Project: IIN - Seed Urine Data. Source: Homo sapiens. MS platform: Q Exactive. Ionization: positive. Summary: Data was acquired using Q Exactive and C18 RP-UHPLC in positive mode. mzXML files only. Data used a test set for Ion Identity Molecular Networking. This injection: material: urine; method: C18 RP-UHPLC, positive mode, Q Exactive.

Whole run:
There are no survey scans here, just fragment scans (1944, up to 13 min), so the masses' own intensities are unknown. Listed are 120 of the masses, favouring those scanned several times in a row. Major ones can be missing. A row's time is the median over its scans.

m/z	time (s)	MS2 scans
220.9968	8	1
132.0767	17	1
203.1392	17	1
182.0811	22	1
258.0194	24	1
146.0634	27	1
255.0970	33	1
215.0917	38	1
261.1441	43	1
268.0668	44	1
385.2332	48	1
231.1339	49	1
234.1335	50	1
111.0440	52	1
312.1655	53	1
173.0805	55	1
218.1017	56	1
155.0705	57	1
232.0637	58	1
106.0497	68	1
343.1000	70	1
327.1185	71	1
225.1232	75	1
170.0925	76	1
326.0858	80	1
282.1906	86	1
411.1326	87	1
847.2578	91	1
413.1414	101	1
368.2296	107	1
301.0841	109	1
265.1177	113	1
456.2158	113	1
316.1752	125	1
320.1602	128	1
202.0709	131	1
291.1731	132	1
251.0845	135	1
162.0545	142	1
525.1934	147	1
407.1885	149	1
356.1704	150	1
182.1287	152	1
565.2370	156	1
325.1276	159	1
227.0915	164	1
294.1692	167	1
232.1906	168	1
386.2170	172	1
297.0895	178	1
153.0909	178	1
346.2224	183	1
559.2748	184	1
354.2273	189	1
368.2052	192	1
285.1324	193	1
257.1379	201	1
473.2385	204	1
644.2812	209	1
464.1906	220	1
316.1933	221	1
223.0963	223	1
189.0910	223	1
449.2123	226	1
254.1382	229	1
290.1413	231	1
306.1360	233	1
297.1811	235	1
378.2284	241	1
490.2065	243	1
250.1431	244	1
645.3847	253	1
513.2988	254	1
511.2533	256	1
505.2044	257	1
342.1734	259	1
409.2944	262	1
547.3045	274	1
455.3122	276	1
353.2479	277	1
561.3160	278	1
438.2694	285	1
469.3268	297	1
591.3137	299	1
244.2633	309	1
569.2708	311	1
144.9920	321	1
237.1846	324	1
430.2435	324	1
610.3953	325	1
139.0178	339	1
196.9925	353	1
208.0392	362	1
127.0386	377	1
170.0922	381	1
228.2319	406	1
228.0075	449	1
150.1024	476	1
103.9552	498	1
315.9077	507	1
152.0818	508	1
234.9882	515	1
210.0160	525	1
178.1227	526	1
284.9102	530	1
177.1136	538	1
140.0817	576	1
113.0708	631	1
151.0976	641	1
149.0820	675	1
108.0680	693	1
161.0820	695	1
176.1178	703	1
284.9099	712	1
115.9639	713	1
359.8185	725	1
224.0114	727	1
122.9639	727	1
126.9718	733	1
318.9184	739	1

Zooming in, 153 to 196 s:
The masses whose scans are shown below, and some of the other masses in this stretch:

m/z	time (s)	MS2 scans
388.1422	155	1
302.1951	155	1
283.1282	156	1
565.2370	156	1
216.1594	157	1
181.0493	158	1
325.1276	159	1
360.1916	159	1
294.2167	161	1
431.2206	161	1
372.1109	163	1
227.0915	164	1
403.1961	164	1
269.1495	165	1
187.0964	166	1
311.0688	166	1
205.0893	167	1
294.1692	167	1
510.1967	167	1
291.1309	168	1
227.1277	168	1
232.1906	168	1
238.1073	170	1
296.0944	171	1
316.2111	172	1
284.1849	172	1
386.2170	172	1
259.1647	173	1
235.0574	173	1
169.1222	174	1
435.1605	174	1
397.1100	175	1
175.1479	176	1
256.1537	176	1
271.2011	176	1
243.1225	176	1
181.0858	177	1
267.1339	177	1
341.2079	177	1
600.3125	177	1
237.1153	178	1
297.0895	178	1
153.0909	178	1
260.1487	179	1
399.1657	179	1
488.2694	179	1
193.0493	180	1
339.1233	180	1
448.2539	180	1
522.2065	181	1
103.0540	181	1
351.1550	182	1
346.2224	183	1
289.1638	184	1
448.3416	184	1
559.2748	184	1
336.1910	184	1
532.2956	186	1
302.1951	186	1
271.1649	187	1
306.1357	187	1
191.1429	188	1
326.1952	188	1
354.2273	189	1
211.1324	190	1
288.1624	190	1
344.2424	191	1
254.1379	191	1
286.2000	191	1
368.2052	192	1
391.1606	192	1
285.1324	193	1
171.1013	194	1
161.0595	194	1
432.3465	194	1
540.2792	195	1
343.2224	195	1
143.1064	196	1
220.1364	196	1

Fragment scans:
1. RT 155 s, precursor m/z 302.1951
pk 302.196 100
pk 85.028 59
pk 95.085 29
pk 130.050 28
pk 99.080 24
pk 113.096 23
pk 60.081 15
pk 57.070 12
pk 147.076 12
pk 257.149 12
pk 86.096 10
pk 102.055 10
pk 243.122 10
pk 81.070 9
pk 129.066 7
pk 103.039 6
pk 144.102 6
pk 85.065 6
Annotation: Fragments are those of a acylcarnitine. Mass fits CAR 8:1;O, C15H27NO5, as [M+H]+. Only the carbons, unsaturation and extra oxygens of the chain are known.
Assigned peaks:
  m/z 302.196 C15H28NO5+ (precursor)
  m/z 243.122 C12H19O5+
  m/z 144.102 C7H14NO2+
  m/z 130.050 C5H8NO3+
  m/z 113.096 C7H13O+
  m/z 103.039 C4H7O3+
  m/z 102.055 C4H8NO2+
  m/z 99.080 C6H11O+
  m/z 95.085 C7H11+
  m/z 86.096 C5H12N+
  m/z 85.065 C5H9O+
  m/z 85.028 C4H5O2+
  m/z 81.070 C6H9+
  m/z 60.081 C3H10N+
  m/z 57.070 C4H9+

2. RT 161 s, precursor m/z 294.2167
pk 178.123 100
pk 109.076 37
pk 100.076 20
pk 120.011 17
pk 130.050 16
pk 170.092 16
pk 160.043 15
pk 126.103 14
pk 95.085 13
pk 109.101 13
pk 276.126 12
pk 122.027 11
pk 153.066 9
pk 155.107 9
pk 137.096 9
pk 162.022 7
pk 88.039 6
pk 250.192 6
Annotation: Candidate ion formulas, none certain: C16H28N3O2+, score 0.11. Small ions: 170.092 C7H12N3O2+, 153.066 C7H9N2O2+, 137.096 C9H13O+, 126.103 C6H12N3+, 109.101 C8H13+, 109.076 C6H9N2+, 100.076 C5H10NO+, 95.085 C7H11+, 88.039 C3H6NO2+.

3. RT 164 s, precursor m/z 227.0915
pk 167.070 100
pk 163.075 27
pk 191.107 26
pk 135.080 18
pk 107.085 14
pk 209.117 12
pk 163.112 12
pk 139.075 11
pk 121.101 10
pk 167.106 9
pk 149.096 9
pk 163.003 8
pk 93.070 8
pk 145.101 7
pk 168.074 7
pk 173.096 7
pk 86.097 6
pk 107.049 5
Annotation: Likely formula C11H14O5 ([M+H]+, ion C11H15O5+). Estimated probability 0.91.
Assigned peaks:
  m/z 167.070 C9H11O3+
  m/z 163.075 C10H11O2+
  m/z 149.096 C10H13O+
  m/z 139.075 C8H11O2+
  m/z 135.080 C9H11O+
  m/z 121.101 C9H13+
  m/z 107.085 C8H11+
  m/z 107.049 C7H7O+
  m/z 93.070 C7H9+
Candidates for C11H14O5 [M+H]+, with the chance of each:
  O=C1CC2CCCC3CC4OOC23C(O1)O4 (0.28)
  3-(3-methylfuran-2,5-diyl)-dipropionic acid, Cc1cc(CCC(=O)O)oc1CCC(=O)O (0.04)
  none of these (0.68)

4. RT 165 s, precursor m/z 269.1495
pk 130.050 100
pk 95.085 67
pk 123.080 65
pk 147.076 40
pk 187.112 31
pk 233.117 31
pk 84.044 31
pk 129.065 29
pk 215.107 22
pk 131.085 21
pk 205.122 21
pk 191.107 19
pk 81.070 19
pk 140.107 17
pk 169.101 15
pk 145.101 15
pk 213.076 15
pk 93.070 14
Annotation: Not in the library, but it fragments like FA 10:2 amide of glutamine offset by -28.0313 = -C2H4. (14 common, 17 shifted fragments) Likely C13H20N2O4, observed as [M+H]+. The scaffold is a hypothesis.
Assigned peaks:
  m/z 191.107 C12H15O2+
  m/z 147.076 C5H11N2O3+
  m/z 145.101 C11H13+
  m/z 140.107 C8H14NO+
  m/z 131.085 C10H11+
  m/z 130.050 C5H8NO3+
  m/z 129.065 C5H9N2O2+
  m/z 123.080 C8H11O+
  m/z 95.085 C7H11+
  m/z 93.070 C7H9+
  m/z 84.044 C4H6NO+
  m/z 81.070 C6H9+

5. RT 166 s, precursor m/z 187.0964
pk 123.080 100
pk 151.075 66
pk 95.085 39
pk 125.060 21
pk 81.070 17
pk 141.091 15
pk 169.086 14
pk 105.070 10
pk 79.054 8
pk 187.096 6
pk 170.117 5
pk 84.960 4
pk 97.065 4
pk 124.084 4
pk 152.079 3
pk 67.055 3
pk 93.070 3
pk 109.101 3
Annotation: Ion formula C9H15O4+; adduct and structure open. Estimated probability 1.00.
Assigned peaks:
  m/z 187.096 C9H15O4+ (precursor)
  m/z 169.086 C9H13O3+
  m/z 151.075 C9H11O2+
  m/z 141.091 C8H13O2+
  m/z 125.060 C7H9O2+
  m/z 123.080 C8H11O+
  m/z 105.070 C8H9+
  m/z 97.065 C6H9O+
  m/z 95.085 C7H11+
  m/z 81.070 C6H9+
  m/z 79.054 C6H7+

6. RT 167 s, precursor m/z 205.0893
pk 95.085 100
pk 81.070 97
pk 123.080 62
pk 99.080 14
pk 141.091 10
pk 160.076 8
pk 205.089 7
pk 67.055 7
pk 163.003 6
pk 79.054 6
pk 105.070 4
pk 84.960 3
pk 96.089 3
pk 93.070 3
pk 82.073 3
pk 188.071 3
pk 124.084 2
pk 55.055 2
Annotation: Tentative composition C9H17O3S+. Estimated probability 0.51.
Assigned peaks:
  m/z 205.089 C9H17O3S+ (precursor)
  m/z 141.091 C8H13O2+
  m/z 123.080 C8H11O+
  m/z 105.070 C8H9+
  m/z 99.080 C6H11O+
  m/z 95.085 C7H11+
  m/z 81.070 C6H9+
  m/z 79.054 C6H7+
  m/z 67.055 C5H7+

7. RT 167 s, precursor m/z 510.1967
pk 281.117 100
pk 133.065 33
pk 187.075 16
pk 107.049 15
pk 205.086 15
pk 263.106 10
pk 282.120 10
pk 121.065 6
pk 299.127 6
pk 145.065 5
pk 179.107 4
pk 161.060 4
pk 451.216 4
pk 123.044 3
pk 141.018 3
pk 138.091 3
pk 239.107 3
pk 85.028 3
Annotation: Likely formula C24H28O11 ([M+NH4]+, ion C24H32NO11+). Estimated probability 0.98. Likely class: Lignan glycosides.
Assigned peaks:
  m/z 299.127 C18H19O4+
  m/z 281.117 C18H17O3+
  m/z 263.106 C18H15O2+
  m/z 205.086 C12H13O3+
  m/z 187.075 C12H11O2+
  m/z 179.107 C11H15O2+
  m/z 145.065 C10H9O+
  m/z 133.065 C9H9O+
  m/z 121.065 C8H9O+
  m/z 107.049 C7H7O+

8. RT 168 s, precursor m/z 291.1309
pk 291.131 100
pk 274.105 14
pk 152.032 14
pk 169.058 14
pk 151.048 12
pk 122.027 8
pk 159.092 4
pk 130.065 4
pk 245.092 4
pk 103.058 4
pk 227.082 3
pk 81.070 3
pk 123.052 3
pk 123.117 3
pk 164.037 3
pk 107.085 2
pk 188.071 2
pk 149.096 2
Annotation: Elutes with scan 4, and together they fit one molecule, C13H20N2O4, as [M+H]+ there and [M+Na]+ here. The ion is then C13H20N2NaO4+.
Assigned peaks:
  m/z 291.131 C13H20N2NaO4+ (precursor)
  m/z 274.105 C13H17NNaO4+
  m/z 188.071 C11H10NO2+
  m/z 169.058 C5H10N2NaO3+
  m/z 159.092 C10H11N2+
  m/z 152.032 C5H7NNaO3+
  m/z 151.048 C5H8N2NaO2+
  m/z 149.096 C10H13O+
  m/z 130.065 C9H8N+
  m/z 123.117 C9H15+
  m/z 123.052 C4H8N2NaO+
  m/z 107.085 C8H11+
  m/z 81.070 C6H9+

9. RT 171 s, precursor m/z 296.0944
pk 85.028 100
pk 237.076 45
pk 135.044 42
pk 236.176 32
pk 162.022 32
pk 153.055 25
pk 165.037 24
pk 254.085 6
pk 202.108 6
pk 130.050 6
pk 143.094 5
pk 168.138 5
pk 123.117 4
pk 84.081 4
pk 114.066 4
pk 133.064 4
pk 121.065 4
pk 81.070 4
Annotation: Small ions: 153.055 C8H9O3+, 130.050 C5H8NO3+, 85.028 C4H5O2+.

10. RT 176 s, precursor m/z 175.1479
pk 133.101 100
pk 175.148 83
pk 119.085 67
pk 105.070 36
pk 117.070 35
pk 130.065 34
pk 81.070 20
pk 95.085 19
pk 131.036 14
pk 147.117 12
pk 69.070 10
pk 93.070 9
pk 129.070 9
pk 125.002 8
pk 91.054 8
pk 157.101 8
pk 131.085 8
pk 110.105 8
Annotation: Ion formula C13H19+; adduct and structure open. Estimated probability 0.98.
Assigned peaks:
  m/z 175.148 C13H19+ (precursor)
  m/z 147.117 C11H15+
  m/z 133.101 C10H13+
  m/z 131.085 C10H11+
  m/z 119.085 C9H11+
  m/z 117.070 C9H9+
  m/z 105.070 C8H9+
  m/z 95.085 C7H11+
  m/z 93.070 C7H9+
  m/z 91.054 C7H7+
  m/z 81.070 C6H9+
  m/z 69.070 C5H9+

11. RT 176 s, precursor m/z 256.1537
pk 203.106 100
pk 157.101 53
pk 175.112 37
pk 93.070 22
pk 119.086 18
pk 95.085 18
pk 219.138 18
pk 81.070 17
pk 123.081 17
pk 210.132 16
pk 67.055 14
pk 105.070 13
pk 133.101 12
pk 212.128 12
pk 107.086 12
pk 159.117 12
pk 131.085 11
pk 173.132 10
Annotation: Tentative composition C13H22NO4+. Estimated probability 0.83.
Assigned peaks:
  m/z 212.128 C11H18NO3+
  m/z 203.106 C13H15O2+
  m/z 175.112 C12H15O+
  m/z 159.117 C12H15+
  m/z 157.101 C12H13+
  m/z 133.101 C10H13+
  m/z 131.085 C10H11+
  m/z 123.081 C8H11O+
  m/z 119.086 C9H11+
  m/z 107.086 C8H11+
  m/z 105.070 C8H9+
  m/z 95.085 C7H11+
  m/z 93.070 C7H9+
  m/z 81.070 C6H9+
  m/z 67.055 C5H7+

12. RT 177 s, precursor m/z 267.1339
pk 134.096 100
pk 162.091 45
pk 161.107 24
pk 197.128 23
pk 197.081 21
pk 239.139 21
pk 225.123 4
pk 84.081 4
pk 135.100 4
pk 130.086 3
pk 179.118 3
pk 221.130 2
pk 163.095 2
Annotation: Likely formula C13H18N2O4 ([M+H]+, ion C13H19N2O4+). Estimated probability 0.90. Likely class: Carboxylic acids and derivatives.
Assigned peaks:
  m/z 239.139 C12H19N2O3+
  m/z 225.123 C11H17N2O3+
  m/z 197.128 C10H17N2O2+
  m/z 197.081 C10H13O4+
  m/z 162.091 C10H12NO+
  m/z 161.107 C10H13N2+
  m/z 134.096 C9H12N+
Candidates for C13H18N2O4 [M+H]+, with the chance of each:
  CC(=O)NC(CCCCn1cccc1C=O)C(=O)O (in silico) (0.19)
  none of these (0.81)

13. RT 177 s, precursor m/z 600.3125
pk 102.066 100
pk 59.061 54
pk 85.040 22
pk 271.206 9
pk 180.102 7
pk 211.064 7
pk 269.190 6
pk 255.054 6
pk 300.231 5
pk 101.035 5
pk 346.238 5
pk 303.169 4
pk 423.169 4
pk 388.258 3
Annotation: Candidate ion formulas, none certain: C28H46N3O11+, score 0.15. Small ions: 102.066 C3H8N3O+, 85.040 C3H5N2O+, 59.061 C2H7N2+.

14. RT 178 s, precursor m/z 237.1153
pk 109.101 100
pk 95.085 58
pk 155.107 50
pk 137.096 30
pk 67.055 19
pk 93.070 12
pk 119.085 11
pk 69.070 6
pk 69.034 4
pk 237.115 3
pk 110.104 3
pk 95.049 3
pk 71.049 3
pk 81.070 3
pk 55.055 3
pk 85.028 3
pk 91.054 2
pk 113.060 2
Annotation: Likely formula C10H20O4S ([M+H]+, ion C10H21O4S+). Estimated probability 0.93. Likely class: Hydroxy acids and derivatives.
Assigned peaks:
  m/z 237.115 C10H21O4S+ (precursor)
  m/z 155.107 C9H15O2+
  m/z 137.096 C9H13O+
  m/z 119.085 C9H11+
  m/z 109.101 C8H13+
  m/z 95.085 C7H11+
  m/z 93.070 C7H9+
  m/z 69.070 C5H9+
  m/z 67.055 C5H7+
Candidates for C10H20O4S [M+H]+, with the chance of each:
  C[S+]([O-])CCCCCCC(O)CC(=O)O (in silico) (0.07)
  C[S+]([O-])CCCCCC(O)CCC(=O)O (in silico) (0.04)
  none of these (0.89)

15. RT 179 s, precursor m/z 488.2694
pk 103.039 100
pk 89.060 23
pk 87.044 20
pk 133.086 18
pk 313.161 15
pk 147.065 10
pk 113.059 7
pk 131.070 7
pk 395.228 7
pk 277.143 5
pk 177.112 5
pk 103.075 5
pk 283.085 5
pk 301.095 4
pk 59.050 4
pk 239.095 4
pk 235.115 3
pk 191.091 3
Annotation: Likely formula C20H38O12 ([M+NH4]+, ion C20H42NO12+). Estimated probability 0.93.
Assigned peaks:
  m/z 395.228 C18H35O9+
  m/z 177.112 C8H17O4+
  m/z 147.065 C6H11O4+
  m/z 133.086 C6H13O3+
  m/z 131.070 C6H11O3+
  m/z 113.059 C6H9O2+
  m/z 103.075 C5H11O2+
  m/z 103.039 C4H7O3+
  m/z 89.060 C4H9O2+
  m/z 87.044 C4H7O2+
  m/z 59.050 C3H7O+
Candidates for C20H38O12 [M+NH4]+, with the chance of each:
  COC(=O)CCOCCOCCOCCOCCOCCOCCOCCOCC(=O)O (0.24)
  CC(=O)OCCOCCOCCOCCOCCOCCOCCOCCOCC(=O)O (0.17)
  O=CCOCCOCCOCCOCCOCCOCCOCCOCCOCC(=O)O (in silico) (0.03)
  none of these (0.56)

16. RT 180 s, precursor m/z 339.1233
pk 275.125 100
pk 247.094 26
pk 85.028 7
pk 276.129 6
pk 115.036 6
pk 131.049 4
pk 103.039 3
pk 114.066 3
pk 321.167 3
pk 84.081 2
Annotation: Small ions: 85.028 C4H5O2+.

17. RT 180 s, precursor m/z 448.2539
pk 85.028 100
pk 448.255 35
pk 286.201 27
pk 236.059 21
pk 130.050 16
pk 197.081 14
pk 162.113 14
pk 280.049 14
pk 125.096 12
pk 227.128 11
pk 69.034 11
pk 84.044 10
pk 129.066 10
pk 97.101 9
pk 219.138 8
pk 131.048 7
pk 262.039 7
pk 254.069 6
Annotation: Ion formula C21H38NO9+; adduct and structure open. Estimated probability 0.99.
Assigned peaks:
  m/z 448.255 C21H38NO9+ (precursor)
  m/z 286.201 C15H28NO4+
  m/z 227.128 C12H19O4+
  m/z 219.138 C14H19O2+
  m/z 197.081 C10H13O4+
  m/z 162.113 C7H16NO3+
  m/z 131.048 C9H7O+
  m/z 130.050 C5H8NO3+
  m/z 125.096 C8H13O+
  m/z 97.101 C7H13+
  m/z 85.028 C4H5O2+
  m/z 84.044 C4H6NO+
  m/z 69.034 C4H5O+

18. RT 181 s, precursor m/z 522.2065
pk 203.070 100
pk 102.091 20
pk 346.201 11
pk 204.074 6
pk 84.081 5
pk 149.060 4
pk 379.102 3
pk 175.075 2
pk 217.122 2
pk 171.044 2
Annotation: Small ions: 102.091 C5H12NO+, 84.081 C5H10N+.

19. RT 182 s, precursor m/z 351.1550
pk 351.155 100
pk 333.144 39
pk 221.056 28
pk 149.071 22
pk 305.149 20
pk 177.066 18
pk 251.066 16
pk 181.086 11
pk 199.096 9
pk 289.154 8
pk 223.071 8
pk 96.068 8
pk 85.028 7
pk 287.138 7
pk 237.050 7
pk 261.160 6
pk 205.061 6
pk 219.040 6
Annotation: Ion formula C17H23N2O6+; adduct and structure open. Estimated probability 0.98.
Assigned peaks:
  m/z 351.155 C17H23N2O6+ (precursor)
  m/z 333.144 C17H21N2O5+
  m/z 305.149 C16H21N2O4+
  m/z 289.154 C16H21N2O3+
  m/z 287.138 C16H19N2O3+
  m/z 261.160 C15H21N2O2+
  m/z 251.066 C11H11N2O5+
  m/z 237.050 C10H9N2O5+
  m/z 223.071 C10H11N2O4+
  m/z 221.056 C10H9N2O4+
  m/z 219.040 C10H7N2O4+
  m/z 205.061 C10H9N2O3+
  m/z 199.096 C10H15O4+
  m/z 181.086 C10H13O3+
  m/z 177.066 C9H9N2O2+
  m/z 149.071 C8H9N2O+
  m/z 85.028 C4H5O2+

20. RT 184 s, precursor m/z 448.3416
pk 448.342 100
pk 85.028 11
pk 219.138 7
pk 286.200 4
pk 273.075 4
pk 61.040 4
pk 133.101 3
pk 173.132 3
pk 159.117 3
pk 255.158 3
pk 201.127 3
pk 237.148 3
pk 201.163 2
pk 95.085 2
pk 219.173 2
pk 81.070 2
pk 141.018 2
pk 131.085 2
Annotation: Tentative composition C27H46NO4+. Estimated probability 0.83.
Assigned peaks:
  m/z 448.342 C27H46NO4+ (precursor)
  m/z 286.200 C15H28NO4+
  m/z 255.158 C14H23O4+
  m/z 237.148 C14H21O3+
  m/z 219.138 C14H19O2+
  m/z 201.163 C15H21+
  m/z 201.127 C14H17O+
  m/z 173.132 C13H17+
  m/z 159.117 C12H15+
  m/z 141.018 C6H5O4+
  m/z 133.101 C10H13+
  m/z 131.085 C10H11+
  m/z 95.085 C7H11+
  m/z 85.028 C4H5O2+
  m/z 81.070 C6H9+

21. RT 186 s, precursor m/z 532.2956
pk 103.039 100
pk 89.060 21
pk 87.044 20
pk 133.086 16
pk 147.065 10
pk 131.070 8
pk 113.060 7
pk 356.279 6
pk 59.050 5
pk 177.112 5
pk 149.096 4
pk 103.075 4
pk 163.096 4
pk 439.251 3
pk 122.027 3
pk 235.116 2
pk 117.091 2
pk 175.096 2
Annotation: Likely formula C22H42O13 ([M+NH4]+, ion C22H46NO13+). Estimated probability 0.95. Likely class: Carboxylic acids and derivatives.
Assigned peaks:
  m/z 356.279 C20H38NO4+
  m/z 177.112 C8H17O4+
  m/z 149.096 C10H13O+
  m/z 147.065 C6H11O4+
  m/z 133.086 C6H13O3+
  m/z 131.070 C6H11O3+
  m/z 113.060 C6H9O2+
  m/z 103.075 C5H11O2+
  m/z 103.039 C4H7O3+
  m/z 89.060 C4H9O2+
  m/z 87.044 C4H7O2+
  m/z 59.050 C3H7O+
Candidates for C22H42O13 [M+NH4]+, with the chance of each:
  COC(=O)CCOCCOCCOCCOCCOCCOCCOCCOCCOCC(=O)O (0.21)
  O=CCOCCOCCOCCOCCOCCOCCOCCOCCOCCOCC(=O)O (0.18)
  COC(=O)COCCOCCOCCOCCOCCOCCOCCOCCOCC(=O)OC (0.06)
  CC(=O)OCCOCCOCCOCCOCCOCCOCCOCCOCCOCC(=O)O (0.06)
  none of these (0.49)

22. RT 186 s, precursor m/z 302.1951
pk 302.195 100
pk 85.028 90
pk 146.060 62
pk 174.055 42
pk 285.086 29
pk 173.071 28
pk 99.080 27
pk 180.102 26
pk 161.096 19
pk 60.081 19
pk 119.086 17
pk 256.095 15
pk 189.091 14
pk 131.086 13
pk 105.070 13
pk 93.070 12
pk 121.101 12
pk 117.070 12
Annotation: [M+H]+ of CAR 8:1;O, C15H27NO5 (rule-based lipid annotation).
Assigned peaks:
  m/z 302.195 C15H28NO5+ (precursor)
  m/z 189.091 C12H13O2+
  m/z 161.096 C11H13O+
  m/z 146.060 C9H8NO+
  m/z 131.086 C10H11+
  m/z 121.101 C9H13+
  m/z 119.086 C9H11+
  m/z 117.070 C9H9+
  m/z 105.070 C8H9+
  m/z 99.080 C6H11O+
  m/z 93.070 C7H9+
  m/z 85.028 C4H5O2+
  m/z 60.081 C3H10N+

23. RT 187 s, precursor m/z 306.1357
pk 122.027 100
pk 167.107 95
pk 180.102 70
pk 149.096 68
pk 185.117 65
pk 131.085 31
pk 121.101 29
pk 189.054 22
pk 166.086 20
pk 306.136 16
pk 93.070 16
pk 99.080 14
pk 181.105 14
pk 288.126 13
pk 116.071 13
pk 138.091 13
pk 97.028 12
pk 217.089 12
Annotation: Likely formula C13H23NO5S ([M+H]+, ion C13H24NO5S+). Estimated probability 0.86. Likely class: Carboxylic acids and derivatives.
Assigned peaks:
  m/z 306.136 C13H24NO5S+ (precursor)
  m/z 288.126 C13H22NO4S+
  m/z 217.089 C10H17O3S+
  m/z 185.117 C10H17O3+
  m/z 180.102 C10H14NO2+
  m/z 167.107 C10H15O2+
  m/z 166.086 C9H12NO2+
  m/z 149.096 C10H13O+
  m/z 138.091 C8H12NO+
  m/z 131.085 C10H11+
  m/z 122.027 C3H8NO2S+
  m/z 121.101 C9H13+
  m/z 116.071 C5H10NO2+
  m/z 99.080 C6H11O+
  m/z 97.028 C5H5O2+
  m/z 93.070 C7H9+

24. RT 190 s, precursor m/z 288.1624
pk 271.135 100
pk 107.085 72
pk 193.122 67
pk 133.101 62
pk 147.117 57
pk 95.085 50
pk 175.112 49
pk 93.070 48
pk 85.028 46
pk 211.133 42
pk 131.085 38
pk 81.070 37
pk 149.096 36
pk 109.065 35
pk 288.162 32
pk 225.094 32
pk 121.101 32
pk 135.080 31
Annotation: Formula only (level 4): ion C14H26NO3S+; adduct uncertain.
Assigned peaks:
  m/z 288.162 C14H26NO3S+ (precursor)
  m/z 271.135 C14H23O3S+
  m/z 225.094 C12H17O2S+
  m/z 211.133 C12H19O3+
  m/z 193.122 C12H17O2+
  m/z 175.112 C12H15O+
  m/z 149.096 C10H13O+
  m/z 147.117 C11H15+
  m/z 135.080 C9H11O+
  m/z 133.101 C10H13+
  m/z 131.085 C10H11+
  m/z 121.101 C9H13+
  m/z 109.065 C7H9O+
  m/z 107.085 C8H11+
  m/z 95.085 C7H11+
  m/z 93.070 C7H9+
  m/z 85.028 C4H5O2+
  m/z 81.070 C6H9+

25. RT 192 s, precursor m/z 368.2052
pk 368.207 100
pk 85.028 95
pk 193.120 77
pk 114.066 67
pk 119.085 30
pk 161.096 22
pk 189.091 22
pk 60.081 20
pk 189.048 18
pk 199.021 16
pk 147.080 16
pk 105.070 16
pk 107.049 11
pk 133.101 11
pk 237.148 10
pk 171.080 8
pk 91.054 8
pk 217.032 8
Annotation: Ion formula C19H30NO6+; adduct and structure open. Estimated probability 0.98.
Assigned peaks:
  m/z 368.207 C19H30NO6+ (precursor)
  m/z 237.148 C14H21O3+
  m/z 189.091 C12H13O2+
  m/z 171.080 C12H11O+
  m/z 161.096 C11H13O+
  m/z 147.080 C10H11O+
  m/z 133.101 C10H13+
  m/z 119.085 C9H11+
  m/z 107.049 C7H7O+
  m/z 105.070 C8H9+
  m/z 91.054 C7H7+
  m/z 85.028 C4H5O2+
  m/z 60.081 C3H10N+

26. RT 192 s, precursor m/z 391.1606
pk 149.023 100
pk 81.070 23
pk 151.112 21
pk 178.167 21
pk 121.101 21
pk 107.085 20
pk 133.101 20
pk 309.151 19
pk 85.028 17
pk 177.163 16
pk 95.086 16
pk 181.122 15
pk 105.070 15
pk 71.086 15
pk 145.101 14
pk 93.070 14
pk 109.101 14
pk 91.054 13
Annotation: Candidate ion formulas, none certain: C17H27O10+, score 0.51. If right, neutral C17H26O10, [M+H]+. If C17H27O10+: assigned product ions: 181.122 C11H17O2+, 177.163 C13H21+, 151.112 C10H15O+, 149.023 C8H5O3+, 145.101 C11H13+, 133.101 C10H13+, 121.101 C9H13+, 109.101 C8H13+, 107.085 C8H11+, 105.070 C8H9+, 95.086 C7H11+, 93.070 C7H9+, 91.054 C7H7+, 85.028 C4H5O2+, 81.070 C6H9+, 71.086 C5H11+.

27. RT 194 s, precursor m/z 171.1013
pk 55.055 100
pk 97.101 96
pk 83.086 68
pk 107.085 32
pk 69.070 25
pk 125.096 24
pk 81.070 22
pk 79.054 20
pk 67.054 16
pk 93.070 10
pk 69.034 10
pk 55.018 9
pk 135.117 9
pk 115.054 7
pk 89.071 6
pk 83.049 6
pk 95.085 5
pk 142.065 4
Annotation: Ion formula C9H15O3+; adduct and structure open. Estimated probability 1.00. Likely class: Lactones.
Assigned peaks:
  m/z 125.096 C8H13O+
  m/z 107.085 C8H11+
  m/z 97.101 C7H13+
  m/z 95.085 C7H11+
  m/z 93.070 C7H9+
  m/z 83.086 C6H11+
  m/z 83.049 C5H7O+
  m/z 81.070 C6H9+
  m/z 79.054 C6H7+
  m/z 69.070 C5H9+
  m/z 69.034 C4H5O+
  m/z 67.054 C5H7+
  m/z 55.055 C4H7+
  m/z 55.018 C3H3O+

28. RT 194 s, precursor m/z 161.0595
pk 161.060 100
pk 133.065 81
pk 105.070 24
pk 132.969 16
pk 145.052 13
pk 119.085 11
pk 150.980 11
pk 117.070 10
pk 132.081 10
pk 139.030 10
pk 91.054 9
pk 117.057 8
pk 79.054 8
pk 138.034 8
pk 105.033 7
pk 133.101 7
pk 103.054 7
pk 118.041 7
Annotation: Ion formula C10H9O2+; adduct and structure open. Estimated probability 1.00.
Assigned peaks:
  m/z 161.060 C10H9O2+ (precursor)
  m/z 133.065 C9H9O+
  m/z 117.070 C9H9+
  m/z 105.070 C8H9+
  m/z 105.033 C7H5O+
  m/z 103.054 C8H7+
  m/z 91.054 C7H7+
  m/z 79.054 C6H7+
Candidates for C10H10O3 [M+H-H2O]+, with the chance of each:
  4-Methoxycinnamic acid, COc1ccc(C=CC(=O)O)cc1 (0.27)
  Methyl 4-hydroxycinnamate, COC(=O)C=Cc1ccc(O)cc1 (0.04)
  none of these (0.69)

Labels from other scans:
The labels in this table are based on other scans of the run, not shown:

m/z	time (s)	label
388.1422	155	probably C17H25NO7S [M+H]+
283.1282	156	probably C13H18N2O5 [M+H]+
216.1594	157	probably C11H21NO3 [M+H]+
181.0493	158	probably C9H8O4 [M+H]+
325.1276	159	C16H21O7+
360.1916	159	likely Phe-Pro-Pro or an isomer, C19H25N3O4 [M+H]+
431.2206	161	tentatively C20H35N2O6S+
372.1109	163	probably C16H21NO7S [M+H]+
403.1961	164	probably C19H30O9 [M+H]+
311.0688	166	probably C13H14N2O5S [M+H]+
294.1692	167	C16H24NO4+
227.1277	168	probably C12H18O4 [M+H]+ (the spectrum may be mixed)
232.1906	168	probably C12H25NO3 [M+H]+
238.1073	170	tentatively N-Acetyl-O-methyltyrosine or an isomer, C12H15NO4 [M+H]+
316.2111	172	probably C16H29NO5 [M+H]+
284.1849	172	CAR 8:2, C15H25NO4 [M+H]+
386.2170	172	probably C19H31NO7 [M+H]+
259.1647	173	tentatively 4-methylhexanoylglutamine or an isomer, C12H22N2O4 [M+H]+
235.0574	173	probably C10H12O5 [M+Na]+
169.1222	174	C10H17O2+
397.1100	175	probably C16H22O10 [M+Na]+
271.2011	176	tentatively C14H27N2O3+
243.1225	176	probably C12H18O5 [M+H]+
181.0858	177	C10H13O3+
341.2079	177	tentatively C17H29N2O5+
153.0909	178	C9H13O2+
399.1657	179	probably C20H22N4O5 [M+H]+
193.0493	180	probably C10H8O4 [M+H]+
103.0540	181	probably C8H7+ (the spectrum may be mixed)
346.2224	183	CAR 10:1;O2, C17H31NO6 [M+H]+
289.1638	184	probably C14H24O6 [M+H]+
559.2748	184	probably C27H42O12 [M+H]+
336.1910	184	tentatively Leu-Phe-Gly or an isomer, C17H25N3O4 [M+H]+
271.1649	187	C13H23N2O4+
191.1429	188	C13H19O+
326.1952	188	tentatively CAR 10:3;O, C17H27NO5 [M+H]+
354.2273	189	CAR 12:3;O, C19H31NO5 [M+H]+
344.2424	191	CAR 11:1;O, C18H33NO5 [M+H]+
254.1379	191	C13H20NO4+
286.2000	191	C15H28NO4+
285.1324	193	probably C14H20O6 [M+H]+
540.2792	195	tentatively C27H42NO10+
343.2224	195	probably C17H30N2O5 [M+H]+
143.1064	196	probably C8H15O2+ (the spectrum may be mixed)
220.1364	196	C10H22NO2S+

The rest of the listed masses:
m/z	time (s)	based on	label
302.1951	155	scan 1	CAR 8:1;O, C15H27NO5 [M+H]+
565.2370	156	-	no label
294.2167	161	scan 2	no label
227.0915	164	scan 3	probably C11H14O5 [M+H]+
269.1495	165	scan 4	probably C13H20N2O4 [M+H]+
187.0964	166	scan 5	C9H15O4+
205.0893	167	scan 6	tentatively C9H17O3S+
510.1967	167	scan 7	probably C24H28O11 [M+NH4]+
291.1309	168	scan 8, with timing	probably [M+Na]+ of the molecule that gives 269.1495 (C13H20N2O4)
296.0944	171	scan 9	no label
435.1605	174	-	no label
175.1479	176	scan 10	C13H19+
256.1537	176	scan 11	tentatively C13H22NO4+
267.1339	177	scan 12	probably C13H18N2O4 [M+H]+
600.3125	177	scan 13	no label
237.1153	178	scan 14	probably C10H20O4S [M+H]+
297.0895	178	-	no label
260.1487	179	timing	probably [M+NH4]+ of the molecule that gives 243.1225 (C12H18O5)
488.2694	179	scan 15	probably C20H38O12 [M+NH4]+
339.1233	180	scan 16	no label
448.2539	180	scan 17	C21H38NO9+
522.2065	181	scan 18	no label
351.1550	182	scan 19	C17H23N2O6+
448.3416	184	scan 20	tentatively C27H46NO4+
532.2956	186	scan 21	probably C22H42O13 [M+NH4]+
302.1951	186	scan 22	CAR 8:1;O, C15H27NO5 [M+H]+
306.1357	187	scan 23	probably C13H23NO5S [M+H]+
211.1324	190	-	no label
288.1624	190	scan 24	C14H26NO3S+
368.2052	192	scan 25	C19H30NO6+
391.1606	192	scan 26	no label
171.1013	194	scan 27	C9H15O3+
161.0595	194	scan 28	C10H9O2+
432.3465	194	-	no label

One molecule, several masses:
- At 165 s, 2 masses probably come from one molecule, C13H20N2O4: 269.1495 [M+H]+ and 291.1309 [M+Na]+.
- At 176 s, 2 masses probably come from one molecule, C12H18O5: 243.1225 [M+H]+ and 260.1487 [M+NH4]+.